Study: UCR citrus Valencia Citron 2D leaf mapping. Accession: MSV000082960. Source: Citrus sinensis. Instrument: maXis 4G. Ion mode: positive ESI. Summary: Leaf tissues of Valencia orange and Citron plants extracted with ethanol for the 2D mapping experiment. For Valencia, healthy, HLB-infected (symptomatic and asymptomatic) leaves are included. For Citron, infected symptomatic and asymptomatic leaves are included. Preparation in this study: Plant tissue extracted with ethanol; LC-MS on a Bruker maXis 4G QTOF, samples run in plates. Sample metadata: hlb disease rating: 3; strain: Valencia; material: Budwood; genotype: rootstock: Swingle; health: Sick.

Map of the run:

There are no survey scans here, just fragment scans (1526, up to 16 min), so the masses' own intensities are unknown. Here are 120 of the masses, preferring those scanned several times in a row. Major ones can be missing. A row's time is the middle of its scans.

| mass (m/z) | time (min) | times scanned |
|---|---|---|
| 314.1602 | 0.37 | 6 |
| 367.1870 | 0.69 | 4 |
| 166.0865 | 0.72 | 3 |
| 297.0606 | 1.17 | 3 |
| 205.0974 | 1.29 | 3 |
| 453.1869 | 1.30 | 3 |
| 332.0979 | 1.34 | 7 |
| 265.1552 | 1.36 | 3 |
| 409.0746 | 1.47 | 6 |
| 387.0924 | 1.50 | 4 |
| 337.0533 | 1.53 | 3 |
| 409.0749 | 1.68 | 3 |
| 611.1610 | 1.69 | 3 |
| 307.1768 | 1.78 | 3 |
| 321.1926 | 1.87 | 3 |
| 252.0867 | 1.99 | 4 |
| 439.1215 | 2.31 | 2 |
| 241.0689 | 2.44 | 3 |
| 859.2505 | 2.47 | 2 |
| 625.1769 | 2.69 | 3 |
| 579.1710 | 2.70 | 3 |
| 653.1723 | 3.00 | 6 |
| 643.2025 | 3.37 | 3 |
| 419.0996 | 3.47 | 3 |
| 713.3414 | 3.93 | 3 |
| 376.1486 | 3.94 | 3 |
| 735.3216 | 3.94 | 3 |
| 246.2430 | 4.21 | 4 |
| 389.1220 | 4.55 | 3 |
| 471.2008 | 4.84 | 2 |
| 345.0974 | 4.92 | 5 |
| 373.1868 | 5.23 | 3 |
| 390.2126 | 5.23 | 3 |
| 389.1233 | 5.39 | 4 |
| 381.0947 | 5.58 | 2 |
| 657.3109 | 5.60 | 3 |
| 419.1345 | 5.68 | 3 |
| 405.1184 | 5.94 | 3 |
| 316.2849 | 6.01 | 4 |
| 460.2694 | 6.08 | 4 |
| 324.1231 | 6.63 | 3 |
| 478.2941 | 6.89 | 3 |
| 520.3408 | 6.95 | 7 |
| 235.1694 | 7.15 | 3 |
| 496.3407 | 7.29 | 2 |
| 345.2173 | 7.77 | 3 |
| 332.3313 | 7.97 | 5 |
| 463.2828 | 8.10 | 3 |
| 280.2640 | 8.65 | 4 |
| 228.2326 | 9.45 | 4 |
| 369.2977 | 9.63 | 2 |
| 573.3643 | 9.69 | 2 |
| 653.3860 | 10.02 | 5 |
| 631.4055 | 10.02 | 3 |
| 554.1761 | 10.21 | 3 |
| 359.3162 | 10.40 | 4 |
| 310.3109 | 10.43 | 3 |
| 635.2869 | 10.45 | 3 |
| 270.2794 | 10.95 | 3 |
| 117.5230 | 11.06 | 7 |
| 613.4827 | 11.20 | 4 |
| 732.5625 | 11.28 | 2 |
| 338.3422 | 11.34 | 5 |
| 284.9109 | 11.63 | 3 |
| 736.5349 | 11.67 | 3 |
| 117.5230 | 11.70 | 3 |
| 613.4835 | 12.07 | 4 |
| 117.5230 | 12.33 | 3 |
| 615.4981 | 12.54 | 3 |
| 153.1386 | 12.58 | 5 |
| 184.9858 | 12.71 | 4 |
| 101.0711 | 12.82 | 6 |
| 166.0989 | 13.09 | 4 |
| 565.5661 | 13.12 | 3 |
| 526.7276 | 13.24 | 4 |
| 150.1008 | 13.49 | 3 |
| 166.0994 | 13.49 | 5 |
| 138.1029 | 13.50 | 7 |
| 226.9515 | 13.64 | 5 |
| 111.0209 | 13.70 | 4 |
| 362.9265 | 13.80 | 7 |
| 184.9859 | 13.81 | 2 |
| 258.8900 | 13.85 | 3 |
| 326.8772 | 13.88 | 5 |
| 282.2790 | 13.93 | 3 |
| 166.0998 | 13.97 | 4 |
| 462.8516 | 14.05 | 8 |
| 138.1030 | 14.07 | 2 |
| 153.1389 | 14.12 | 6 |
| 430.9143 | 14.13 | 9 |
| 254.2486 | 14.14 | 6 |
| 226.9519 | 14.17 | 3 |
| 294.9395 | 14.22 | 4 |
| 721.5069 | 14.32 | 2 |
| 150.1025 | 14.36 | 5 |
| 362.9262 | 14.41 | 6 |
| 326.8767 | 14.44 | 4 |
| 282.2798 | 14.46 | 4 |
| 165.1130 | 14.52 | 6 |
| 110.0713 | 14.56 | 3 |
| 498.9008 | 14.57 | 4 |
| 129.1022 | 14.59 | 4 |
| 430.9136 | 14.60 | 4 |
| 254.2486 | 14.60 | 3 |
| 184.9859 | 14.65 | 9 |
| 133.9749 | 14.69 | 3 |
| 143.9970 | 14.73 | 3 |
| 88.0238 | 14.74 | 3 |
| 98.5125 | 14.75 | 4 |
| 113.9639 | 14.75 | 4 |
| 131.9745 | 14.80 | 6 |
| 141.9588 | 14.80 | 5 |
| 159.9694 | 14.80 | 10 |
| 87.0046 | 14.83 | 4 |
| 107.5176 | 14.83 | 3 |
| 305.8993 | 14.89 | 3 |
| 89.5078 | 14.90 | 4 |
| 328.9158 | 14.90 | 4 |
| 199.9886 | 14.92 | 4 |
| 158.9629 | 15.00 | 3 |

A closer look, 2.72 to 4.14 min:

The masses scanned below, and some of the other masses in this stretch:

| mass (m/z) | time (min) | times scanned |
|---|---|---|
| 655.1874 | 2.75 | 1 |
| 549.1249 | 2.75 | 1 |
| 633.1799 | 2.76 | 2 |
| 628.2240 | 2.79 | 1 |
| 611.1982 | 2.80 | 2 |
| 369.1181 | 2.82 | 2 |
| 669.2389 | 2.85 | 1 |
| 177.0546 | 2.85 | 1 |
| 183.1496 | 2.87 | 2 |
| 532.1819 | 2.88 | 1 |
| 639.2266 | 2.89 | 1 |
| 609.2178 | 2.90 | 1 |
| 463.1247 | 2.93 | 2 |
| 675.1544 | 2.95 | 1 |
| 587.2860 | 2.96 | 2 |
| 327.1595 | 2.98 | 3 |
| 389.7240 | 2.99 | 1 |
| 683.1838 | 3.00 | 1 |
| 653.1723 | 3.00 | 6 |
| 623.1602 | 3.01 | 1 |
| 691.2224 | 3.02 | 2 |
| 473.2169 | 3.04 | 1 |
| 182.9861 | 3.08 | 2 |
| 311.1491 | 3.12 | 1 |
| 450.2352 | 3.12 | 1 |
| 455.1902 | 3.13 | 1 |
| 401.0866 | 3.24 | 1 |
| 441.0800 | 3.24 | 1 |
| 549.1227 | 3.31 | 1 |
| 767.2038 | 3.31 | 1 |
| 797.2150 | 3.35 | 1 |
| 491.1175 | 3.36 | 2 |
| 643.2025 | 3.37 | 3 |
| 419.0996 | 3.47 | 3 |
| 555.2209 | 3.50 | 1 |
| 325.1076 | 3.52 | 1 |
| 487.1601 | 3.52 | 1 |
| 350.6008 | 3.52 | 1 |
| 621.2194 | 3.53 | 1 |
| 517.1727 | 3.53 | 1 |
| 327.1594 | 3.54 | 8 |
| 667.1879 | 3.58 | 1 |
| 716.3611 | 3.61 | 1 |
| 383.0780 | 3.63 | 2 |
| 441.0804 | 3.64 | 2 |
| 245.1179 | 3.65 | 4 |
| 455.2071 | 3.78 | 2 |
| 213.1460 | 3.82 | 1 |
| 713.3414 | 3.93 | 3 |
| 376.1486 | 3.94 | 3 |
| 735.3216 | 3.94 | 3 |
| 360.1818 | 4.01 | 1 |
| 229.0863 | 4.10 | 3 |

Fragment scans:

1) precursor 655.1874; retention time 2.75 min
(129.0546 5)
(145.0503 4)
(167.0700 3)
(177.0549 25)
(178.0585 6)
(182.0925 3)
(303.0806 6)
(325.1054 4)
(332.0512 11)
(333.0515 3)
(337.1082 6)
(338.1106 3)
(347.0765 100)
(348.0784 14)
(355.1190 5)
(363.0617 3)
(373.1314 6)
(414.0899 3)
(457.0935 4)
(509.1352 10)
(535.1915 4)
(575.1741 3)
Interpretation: Ion formula C29H35O17+; adduct and structure open. (p = 1.00). Likely class: Flavonoids.
Peaks:
- 373.1314: C13H25O12+
- 355.1190: C20H19O6+
- 347.0765: C17H15O8+
- 337.1082: C20H17O5+
- 177.0549: C10H9O3+
- 145.0503: C6H9O4+
- 129.0546: C6H9O3+

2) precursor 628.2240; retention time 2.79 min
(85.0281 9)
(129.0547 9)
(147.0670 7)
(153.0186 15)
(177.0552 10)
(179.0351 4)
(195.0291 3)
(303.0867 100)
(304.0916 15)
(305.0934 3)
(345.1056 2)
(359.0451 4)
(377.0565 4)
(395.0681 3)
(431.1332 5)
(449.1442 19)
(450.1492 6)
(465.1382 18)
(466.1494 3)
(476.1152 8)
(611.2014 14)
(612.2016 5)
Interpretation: [M+NH4]+ of C28H34O15: Hesperidin, COc1ccc(C2CC(=O)c3c(O)cc(OC4OC(COC5OC(C)C(O)C(O)C5O)C(O)C(O)C4O)cc3O2)cc1O, or an isomer much like it. (p = 0.97).
Peaks:
- 611.2014: C28H35O15+ loss of NH3
- 465.1382: C22H25O11+
- 449.1442: C22H25O10+
- 431.1332: C22H23O9+
- 303.0867: C16H15O6+
- 177.0552: C10H9O3+
- 153.0186: C7H5O4+
- 129.0547: C6H9O3+
- 85.0281: C4H5O2+
Structure candidates for C28H34O15 [M+NH4]+, most likely first:
- 0.36 Hesperidin, COc1ccc(C2CC(=O)c3c(O)cc(OC4OC(COC5OC(C)C(O)C(O)C5O)C(O)C(O)C4O)cc3O2)cc1O
- 0.11 Neohesperidin, COc1ccc(C2CC(=O)c3c(O)cc(OC4OC(CO)C(O)C(O)C4OC4OC(C)C(O)C(O)C4O)cc3O2)cc1O
- 0.04 Clematin, COc1cc(C2CC(=O)c3c(O)cc(OC4OC(COC5OC(C)C(O)C(O)C5O)C(O)C(O)C4O)cc3O2)ccc1O
- 0.49 something else

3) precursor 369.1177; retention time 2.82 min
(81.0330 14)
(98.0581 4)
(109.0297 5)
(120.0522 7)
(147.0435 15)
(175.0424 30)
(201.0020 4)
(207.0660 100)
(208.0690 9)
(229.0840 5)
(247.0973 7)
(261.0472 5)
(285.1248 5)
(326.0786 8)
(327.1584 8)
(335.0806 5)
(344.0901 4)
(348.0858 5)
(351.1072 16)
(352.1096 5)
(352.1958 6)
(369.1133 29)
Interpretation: Ion C17H21O9+, likely [M+H]+ of C17H20O9; structure open. (p = 0.90).
Peaks:
- 369.1133: precursor
- 351.1072: C17H19O8+ loss of H2O
- 247.0973: C14H15O4+
- 229.0840: C14H13O3+
- 207.0660: C11H11O4+
- 201.0020: C7H5O7+
- 147.0435: C9H7O2+
- 109.0297: C6H5O2+
- 81.0330: C5H5O+

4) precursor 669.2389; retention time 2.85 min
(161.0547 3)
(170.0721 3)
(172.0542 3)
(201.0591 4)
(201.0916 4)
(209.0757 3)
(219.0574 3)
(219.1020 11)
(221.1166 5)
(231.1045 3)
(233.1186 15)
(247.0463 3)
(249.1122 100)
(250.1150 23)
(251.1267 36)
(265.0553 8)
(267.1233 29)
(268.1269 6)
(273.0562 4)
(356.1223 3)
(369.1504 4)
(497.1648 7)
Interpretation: Ion C31H41O16+, likely [M+H]+ of C31H40O16; structure open. (p = 0.94).
Peaks:
- 497.1648: C23H29O12+
- 267.1233: C14H19O5+
- 265.0553: C9H13O9+
- 251.1267: C14H19O4+
- 249.1122: C14H17O4+
- 233.1186: C14H17O3+
- 221.1166: C13H17O3+
- 219.1020: C13H15O3+
- 201.0916: C13H13O2+
Structure candidates for C31H40O16 [M+H]+, most likely first:
- 0.16 COc1cc(C2c3c(cc(OC)c(O)c3OC)CC(CO)C2COC2OC(COC(=O)CC(=O)O)C(O)C(O)C2O)cc(OC)c1O (in silico)
- 0.04 COc1cc(C2c3c(cc(OC)c(O)c3OC)CC(COC3OC(COC(=O)CC(=O)O)C(O)C(O)C3O)C2CO)cc(OC)c1O (in silico)
- 0.80 something else

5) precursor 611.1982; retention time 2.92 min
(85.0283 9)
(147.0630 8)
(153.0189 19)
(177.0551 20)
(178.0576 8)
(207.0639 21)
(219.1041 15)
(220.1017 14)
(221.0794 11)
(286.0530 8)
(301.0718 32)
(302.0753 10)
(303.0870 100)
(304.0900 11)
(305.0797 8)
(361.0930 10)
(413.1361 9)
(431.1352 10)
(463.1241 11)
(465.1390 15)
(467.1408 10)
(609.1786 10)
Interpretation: Elutes with scan 2, and together they fit one molecule, C28H34O15, as [M+NH4]+ there and [M+H]+ here. The ion is then C28H35O15+.
Peaks:
- 467.1408: C18H27O14+
- 465.1390: C22H25O11+
- 463.1241: C22H23O11+
- 431.1352: C22H23O9+
- 413.1361: C26H21O5+
- 361.0930: C18H17O8+
- 305.0797: C19H13O4+
- 303.0870: C16H15O6+
- 301.0718: C16H13O6+
- 221.0794: C12H13O4+
- 207.0639: C11H11O4+
- 177.0551: C10H9O3+
- 153.0189: C7H5O4+
- 85.0283: C4H5O2+
Structure candidates for C28H34O15 [M+H]+, most likely first:
- 0.16 Neohesperidin, COc1ccc(C2CC(=O)c3c(O)cc(OC4OC(CO)C(O)C(O)C4OC4OC(C)C(O)C(O)C4O)cc3O2)cc1O
- 0.07 Hesperidin, COc1ccc(C2CC(=O)c3c(O)cc(OC4OC(COC5OC(C)C(O)C(O)C5O)C(O)C(O)C4O)cc3O2)cc1O
- 0.04 COc1ccc(C=CC(=O)c2c(O)cc(OC3OC(CO)C(O)C(O)C3OC3OC(C)C(O)C(O)C3O)cc2O)cc1O
- 0.73 something else

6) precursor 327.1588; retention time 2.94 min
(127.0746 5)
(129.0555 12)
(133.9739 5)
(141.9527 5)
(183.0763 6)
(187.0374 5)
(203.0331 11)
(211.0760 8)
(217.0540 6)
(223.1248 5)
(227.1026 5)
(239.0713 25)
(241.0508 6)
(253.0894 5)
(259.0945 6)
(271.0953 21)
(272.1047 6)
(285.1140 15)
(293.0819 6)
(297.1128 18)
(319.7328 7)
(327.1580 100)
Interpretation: Ion formula C20H23O4+; adduct and structure open. (p = 0.98).
Peaks:
- 327.1580: precursor
- 297.1128: C18H17O4+ loss of C2H6
- 285.1140: C17H17O4+ loss of C3H6
- 271.0953: C16H15O4+ loss of C4H8
- 259.0945: C15H15O4+ loss of C5H8
- 241.0508: C14H9O4+ loss of C6H14
- 239.0713: C15H11O3+ loss of C5H12O
- 211.0760: C14H11O2+
- 203.0331: C11H7O4+
- 187.0374: C11H7O3+
- 129.0555: C6H9O3+
- 127.0746: C7H11O2+

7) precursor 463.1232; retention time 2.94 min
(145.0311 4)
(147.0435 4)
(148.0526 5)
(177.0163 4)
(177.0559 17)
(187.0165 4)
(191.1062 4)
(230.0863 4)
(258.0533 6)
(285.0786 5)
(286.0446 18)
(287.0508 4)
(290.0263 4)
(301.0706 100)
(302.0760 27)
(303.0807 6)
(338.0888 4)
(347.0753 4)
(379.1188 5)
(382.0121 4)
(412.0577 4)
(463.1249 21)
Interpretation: Ion formula C22H23O11+; adduct and structure open. May be an in-source fragment. (p = 1.00).
Peaks:
- 463.1249: precursor
- 301.0706: C16H13O6+
- 177.0559: C10H9O3+
- 147.0435: C9H7O2+

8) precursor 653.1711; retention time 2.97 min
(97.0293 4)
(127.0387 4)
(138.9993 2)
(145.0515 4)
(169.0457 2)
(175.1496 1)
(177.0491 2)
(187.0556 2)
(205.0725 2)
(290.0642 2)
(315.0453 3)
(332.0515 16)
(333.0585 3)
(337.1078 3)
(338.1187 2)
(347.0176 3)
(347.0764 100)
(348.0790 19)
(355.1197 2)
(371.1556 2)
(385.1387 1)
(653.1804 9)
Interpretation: Ion formula C29H33O17+; adduct and structure open. (p = 1.00).
Peaks:
- 347.0764: C17H15O8+
- 127.0387: C6H7O3+
- 97.0293: C5H5O2+

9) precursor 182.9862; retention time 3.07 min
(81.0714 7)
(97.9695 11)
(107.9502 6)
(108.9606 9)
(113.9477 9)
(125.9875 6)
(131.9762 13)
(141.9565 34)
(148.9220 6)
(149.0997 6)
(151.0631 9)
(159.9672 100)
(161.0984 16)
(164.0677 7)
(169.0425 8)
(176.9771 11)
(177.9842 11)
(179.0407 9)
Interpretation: Likely inorganic or metal-containing ion. (p = 0.80)

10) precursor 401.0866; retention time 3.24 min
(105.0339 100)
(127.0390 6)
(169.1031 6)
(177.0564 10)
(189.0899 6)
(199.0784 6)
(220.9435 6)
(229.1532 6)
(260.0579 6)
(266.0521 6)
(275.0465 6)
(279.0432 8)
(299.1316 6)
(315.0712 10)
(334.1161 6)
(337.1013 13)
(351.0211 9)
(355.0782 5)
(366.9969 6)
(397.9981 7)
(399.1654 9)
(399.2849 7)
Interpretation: Ion formula C20H17O9+; adduct and structure open. Another ion of the same compound would help confirm this. (p = 0.96).
Peaks:
- 355.0782: C19H15O7+ loss of CH2O2
- 189.0899: C12H13O2+
- 127.0390: C6H7O3+
- 105.0339: C7H5O+

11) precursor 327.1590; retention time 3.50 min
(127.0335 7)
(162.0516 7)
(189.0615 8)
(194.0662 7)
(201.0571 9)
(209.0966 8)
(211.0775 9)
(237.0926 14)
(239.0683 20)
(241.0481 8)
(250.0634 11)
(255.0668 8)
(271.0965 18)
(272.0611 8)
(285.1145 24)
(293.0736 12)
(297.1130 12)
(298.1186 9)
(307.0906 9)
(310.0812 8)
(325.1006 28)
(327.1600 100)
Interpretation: Ion formula probably C20H23O4+.

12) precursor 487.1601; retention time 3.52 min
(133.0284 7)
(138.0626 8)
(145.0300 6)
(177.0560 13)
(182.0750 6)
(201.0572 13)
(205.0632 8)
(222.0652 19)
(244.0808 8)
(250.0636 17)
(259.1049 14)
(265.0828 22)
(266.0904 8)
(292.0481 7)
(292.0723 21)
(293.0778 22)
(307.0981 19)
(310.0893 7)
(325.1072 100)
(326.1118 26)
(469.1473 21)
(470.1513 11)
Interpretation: Ion formula C25H27O10+; adduct and structure open. (p = 0.95).
Peaks:
- 469.1473: C25H25O9+ loss of H2O
- 325.1072: C19H17O5+
- 307.0981: C19H15O4+
- 293.0778: C18H13O4+
- 205.0632: C15H9O+
- 177.0560: C10H9O3+
- 133.0284: C8H5O2+

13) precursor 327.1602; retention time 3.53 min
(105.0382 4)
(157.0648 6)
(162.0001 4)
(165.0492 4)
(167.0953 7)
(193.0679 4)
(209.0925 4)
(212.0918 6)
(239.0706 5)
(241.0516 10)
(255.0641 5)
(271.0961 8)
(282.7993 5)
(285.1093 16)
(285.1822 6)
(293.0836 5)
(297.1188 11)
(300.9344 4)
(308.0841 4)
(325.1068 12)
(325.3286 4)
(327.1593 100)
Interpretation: Ion formula probably C20H23O4+. A better scan would help confirm this.

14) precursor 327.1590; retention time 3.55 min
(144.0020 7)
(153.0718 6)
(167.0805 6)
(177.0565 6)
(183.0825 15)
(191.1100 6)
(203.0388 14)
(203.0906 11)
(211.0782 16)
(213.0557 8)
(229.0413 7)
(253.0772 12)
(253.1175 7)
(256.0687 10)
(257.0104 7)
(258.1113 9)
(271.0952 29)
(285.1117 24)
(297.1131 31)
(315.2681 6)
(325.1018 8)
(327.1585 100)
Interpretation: Ion formula probably C20H23O4+.

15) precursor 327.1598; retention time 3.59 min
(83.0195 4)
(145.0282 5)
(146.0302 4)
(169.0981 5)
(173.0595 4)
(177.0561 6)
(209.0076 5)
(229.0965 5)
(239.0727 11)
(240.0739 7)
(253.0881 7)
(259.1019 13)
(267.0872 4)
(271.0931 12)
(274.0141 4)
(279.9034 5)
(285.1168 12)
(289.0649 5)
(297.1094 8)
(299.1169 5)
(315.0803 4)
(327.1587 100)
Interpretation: Ion C20H23O4+, likely [M+H]+ of C20H22O4; structure open.

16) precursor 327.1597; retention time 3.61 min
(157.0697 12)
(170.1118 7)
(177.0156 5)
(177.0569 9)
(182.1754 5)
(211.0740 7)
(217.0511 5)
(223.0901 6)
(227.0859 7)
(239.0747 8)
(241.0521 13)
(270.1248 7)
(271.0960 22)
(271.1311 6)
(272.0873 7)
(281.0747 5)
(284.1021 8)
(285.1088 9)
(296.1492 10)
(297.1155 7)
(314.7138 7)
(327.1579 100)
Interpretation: Ion C20H23O4+, likely [M+H]+ of C20H22O4; structure open.

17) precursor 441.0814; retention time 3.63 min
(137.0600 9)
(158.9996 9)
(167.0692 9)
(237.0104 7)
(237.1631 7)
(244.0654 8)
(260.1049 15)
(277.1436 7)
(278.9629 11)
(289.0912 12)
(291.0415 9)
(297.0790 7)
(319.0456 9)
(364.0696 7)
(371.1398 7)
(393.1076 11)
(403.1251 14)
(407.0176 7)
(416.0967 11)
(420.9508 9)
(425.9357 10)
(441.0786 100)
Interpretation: Ion formula probably C20H18NaO10+. Another ion of the same compound would help confirm this.

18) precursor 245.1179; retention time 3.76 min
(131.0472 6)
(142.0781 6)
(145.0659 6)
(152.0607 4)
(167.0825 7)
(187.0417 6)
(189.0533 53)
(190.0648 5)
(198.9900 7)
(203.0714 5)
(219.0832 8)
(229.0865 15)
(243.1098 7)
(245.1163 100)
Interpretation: Ion C15H17O3+, likely [M+H]+ of C15H16O3; structure open. (p = 0.88).
Peaks:
- 245.1163: precursor
- 229.0865: C14H13O3+ loss of CH4
- 203.0714: C12H11O3+ loss of C3H6
- 189.0533: C11H9O3+ loss of C4H8
- 145.0659: C10H9O+
Structure candidates for C15H16O3 [M+H]+, most likely first:
- 0.43 Osthole, COc1ccc2ccc(=O)oc2c1CC=C(C)C
- 0.57 something else

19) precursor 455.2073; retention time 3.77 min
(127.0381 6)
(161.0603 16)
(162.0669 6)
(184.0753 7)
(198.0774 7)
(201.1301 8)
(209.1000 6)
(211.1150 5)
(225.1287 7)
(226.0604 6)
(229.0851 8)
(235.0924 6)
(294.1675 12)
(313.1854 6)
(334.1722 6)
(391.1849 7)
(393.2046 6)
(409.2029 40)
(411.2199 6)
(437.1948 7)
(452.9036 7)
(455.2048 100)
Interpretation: Ion formula probably C26H31O7+.

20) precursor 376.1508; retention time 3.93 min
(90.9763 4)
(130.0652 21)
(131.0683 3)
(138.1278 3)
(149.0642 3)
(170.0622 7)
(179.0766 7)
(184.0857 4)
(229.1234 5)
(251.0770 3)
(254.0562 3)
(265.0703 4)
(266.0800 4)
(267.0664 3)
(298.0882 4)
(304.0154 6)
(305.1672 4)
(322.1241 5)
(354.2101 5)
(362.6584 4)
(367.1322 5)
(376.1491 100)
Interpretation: Ion formula probably C22H22N3OS+. A better scan would help confirm this. (p = 0.67).
Peaks:
- 376.1491: precursor
- 322.1241: C20H20NOS+ loss of C2H2N2
- 305.1672: C20H21N2O+ loss of C2HNS
- 265.0703: C17H13OS+
- 184.0857: C11H10N3+
- 170.0622: C8H12NOS+
- 130.0652: C9H8N+

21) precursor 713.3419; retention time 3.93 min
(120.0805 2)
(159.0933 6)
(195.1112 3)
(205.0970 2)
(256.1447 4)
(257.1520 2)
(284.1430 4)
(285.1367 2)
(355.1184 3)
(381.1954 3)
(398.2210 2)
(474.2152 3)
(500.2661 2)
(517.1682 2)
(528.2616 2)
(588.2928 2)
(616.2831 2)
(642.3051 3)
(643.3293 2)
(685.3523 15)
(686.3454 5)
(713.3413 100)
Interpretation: Ion C37H45N8O7+, likely [M+H]+ of C37H44N8O7; structure open. (p = 0.95).
Peaks:
- 713.3413: precursor
- 643.3293: C34H43N8O5+ loss of C3H2O2
- 642.3051: C34H40N7O6+ loss of C3H5NO
- 616.2831: C32H38N7O6+ loss of C5H7NO
- 517.1682: C27H25N4O7+
- 256.1447: C15H18N3O+
- 205.0970: C11H13N2O2+
- 120.0805: C8H10N+
Structure candidates for C37H44N8O7 [M+H]+, most likely first:
- 0.21 CC1NC(=O)CNC(=O)CNC(=O)C(Cc2ccccc2)NC(=O)C(Cc2c[nH]c3ccccc23)NC(=O)C2CCCN2C(=O)C2CCCN2C1=O (in silico)
- 0.79 something else

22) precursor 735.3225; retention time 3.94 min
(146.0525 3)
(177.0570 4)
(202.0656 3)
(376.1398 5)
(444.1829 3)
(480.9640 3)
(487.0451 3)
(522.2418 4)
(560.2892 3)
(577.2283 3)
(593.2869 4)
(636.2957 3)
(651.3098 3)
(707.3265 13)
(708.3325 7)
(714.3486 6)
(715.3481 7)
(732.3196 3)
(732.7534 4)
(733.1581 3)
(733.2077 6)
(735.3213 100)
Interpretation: Elutes with scan 21, and the two masses fit one molecule, C37H44N8O7, as [M+H]+ there and [M+Na]+ here. [M+Na]+ of C37H44N8O7; a weak lead is Citrusin II, CC1NC(=O)C2CCCN2C(=O)CNC(=O)CNC(=O)C(Cc2c[nH]c3ccccc23)NC(=O)C(Cc2ccccc2)NC(=O)C2CCCN2C1=O or something close to it. A better scan would help confirm this. (p = 0.51).
Peaks:
- 735.3213: precursor
- 707.3265: C36H44N8NaO6+ loss of CO

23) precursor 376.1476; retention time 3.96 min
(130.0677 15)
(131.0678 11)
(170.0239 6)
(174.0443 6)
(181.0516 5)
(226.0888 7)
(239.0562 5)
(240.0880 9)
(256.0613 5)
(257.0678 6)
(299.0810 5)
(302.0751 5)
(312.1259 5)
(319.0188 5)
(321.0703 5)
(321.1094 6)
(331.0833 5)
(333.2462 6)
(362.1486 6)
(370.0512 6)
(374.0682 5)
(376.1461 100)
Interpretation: Ion formula probably C22H22N3OS+. A better scan would help confirm this.

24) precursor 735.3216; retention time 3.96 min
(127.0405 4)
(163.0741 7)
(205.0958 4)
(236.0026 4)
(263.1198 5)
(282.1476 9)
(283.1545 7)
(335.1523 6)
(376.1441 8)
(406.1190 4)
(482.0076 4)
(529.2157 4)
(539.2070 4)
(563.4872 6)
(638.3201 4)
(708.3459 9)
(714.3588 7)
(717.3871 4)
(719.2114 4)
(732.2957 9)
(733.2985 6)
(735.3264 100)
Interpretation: Appears at about the same time as scan 21, and the two masses fit one molecule, C37H44N8O7, as [M+H]+ there and [M+Na]+ here. [M+Na]+ of C37H44N8O7; a weak lead is Citrusin II, CC1NC(=O)C2CCCN2C(=O)CNC(=O)CNC(=O)C(Cc2c[nH]c3ccccc23)NC(=O)C(Cc2ccccc2)NC(=O)C2CCCN2C1=O or something close to it. A better scan would help confirm this. (p = 0.50)

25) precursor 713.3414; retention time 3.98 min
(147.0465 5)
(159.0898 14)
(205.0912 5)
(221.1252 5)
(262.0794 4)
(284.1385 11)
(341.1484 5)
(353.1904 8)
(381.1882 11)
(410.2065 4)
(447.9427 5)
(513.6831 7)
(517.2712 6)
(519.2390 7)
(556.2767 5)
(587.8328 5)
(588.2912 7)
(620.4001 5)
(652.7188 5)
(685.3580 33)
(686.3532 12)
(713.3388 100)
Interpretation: Comes out with scan 22, and together they fit one molecule, C37H44N8O7, as [M+Na]+ there and [M+H]+ here. So this ion is probably C37H45N8O7+.
Peaks:
- 713.3388: precursor
- 284.1385: C16H18N3O2+
Structure candidates for C37H44N8O7 [M+H]+, most likely first:
- 0.19 CC1NC(=O)CNC(=O)CNC(=O)C(Cc2ccccc2)NC(=O)C(Cc2c[nH]c3ccccc23)NC(=O)C2CCCN2C(=O)C2CCCN2C1=O (in silico)
- 0.81 something else

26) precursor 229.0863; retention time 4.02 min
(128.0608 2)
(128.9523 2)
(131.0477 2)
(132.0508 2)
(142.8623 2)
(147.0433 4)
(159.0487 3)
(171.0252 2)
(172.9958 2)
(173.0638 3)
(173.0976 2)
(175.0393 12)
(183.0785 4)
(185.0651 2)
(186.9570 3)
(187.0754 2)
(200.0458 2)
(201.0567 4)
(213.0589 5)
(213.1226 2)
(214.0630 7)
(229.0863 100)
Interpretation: Ion formula C14H13O3+; adduct and structure open. A better scan would help confirm this.

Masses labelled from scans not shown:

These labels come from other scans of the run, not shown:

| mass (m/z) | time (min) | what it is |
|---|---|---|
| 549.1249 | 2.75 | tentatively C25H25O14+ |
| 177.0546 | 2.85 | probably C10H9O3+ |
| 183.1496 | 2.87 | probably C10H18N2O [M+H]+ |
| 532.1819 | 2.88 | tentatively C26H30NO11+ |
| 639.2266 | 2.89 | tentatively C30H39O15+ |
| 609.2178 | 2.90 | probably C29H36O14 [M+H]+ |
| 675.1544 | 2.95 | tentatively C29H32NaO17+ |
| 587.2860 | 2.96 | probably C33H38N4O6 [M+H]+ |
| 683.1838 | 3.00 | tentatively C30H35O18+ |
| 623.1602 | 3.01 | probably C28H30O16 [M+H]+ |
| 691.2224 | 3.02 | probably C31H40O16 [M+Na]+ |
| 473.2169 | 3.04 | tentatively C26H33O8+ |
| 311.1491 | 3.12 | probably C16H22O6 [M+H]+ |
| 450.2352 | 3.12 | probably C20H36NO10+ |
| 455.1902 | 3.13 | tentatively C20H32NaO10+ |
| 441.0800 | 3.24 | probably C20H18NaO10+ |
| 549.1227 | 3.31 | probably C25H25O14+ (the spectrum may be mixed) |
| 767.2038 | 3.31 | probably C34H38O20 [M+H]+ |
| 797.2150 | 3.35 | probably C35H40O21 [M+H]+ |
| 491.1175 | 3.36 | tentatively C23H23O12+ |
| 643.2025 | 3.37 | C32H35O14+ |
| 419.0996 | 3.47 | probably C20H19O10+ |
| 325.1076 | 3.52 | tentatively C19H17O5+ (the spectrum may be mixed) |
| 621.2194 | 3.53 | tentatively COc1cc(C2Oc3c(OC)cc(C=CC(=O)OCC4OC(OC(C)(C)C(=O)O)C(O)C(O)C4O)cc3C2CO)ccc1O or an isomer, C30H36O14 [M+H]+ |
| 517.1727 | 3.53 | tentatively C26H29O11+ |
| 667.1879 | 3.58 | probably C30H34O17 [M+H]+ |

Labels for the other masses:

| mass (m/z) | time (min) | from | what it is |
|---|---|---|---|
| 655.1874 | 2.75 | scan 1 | C29H35O17+ |
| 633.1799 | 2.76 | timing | probably [M+Na]+ of the molecule that gives 628.2240 (Hesperidin or an isomer) |
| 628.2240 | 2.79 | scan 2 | Hesperidin or an isomer, C28H34O15 [M+NH4]+ |
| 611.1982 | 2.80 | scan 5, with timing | probably [M+H]+ of the molecule that gives 628.2240 (Hesperidin or an isomer) |
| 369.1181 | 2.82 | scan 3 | probably C17H20O9 [M+H]+ |
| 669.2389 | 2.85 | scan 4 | probably C31H40O16 [M+H]+ |
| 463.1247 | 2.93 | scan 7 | C22H23O11+ |
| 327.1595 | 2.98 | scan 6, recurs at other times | C20H23O4+ (perhaps background, or a peak's tail) |
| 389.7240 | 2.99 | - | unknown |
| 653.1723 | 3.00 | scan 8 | C29H33O17+ |
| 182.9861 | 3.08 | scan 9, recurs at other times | probably an inorganic or metal-containing ion (perhaps background, or a peak's tail) |
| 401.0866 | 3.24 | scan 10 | probably C20H17O9+ |
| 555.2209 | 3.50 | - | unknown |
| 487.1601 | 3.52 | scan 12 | C25H27O10+ |
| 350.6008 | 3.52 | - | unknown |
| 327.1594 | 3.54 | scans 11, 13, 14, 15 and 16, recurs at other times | probably C20H22O4 [M+H]+ (perhaps background, or a peak's tail) |
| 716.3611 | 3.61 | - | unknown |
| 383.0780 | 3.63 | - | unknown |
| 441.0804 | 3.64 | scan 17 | tentatively C20H18NaO10+ |
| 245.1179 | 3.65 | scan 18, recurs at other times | probably C15H16O3 [M+H]+ (perhaps background, or a peak's tail) |
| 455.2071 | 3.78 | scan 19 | tentatively C26H31O7+ |
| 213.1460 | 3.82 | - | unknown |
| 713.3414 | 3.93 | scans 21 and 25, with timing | probably [M+H]+ of the molecule that gives 735.3216 (tentatively Citrusin II or an isomer) |
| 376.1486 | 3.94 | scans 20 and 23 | tentatively C22H22N3OS+ |
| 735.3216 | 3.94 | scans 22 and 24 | tentatively Citrusin II or an isomer, C37H44N8O7 [M+Na]+ |
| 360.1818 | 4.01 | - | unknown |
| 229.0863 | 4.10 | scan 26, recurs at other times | probably C14H13O3+ (perhaps background, or a peak's tail) |

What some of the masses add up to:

- At 2.79 min, 3 masses probably come from one molecule, Hesperidin or an isomer (C28H34O15): 628.2240 [M+NH4]+, 611.1982 [M+H]+ and 633.1799 [M+Na]+.
- At 3.94 min, 2 masses probably come from one molecule, tentatively Citrusin II or an isomer (C37H44N8O7): 735.3216 [M+Na]+ and 713.3414 [M+H]+.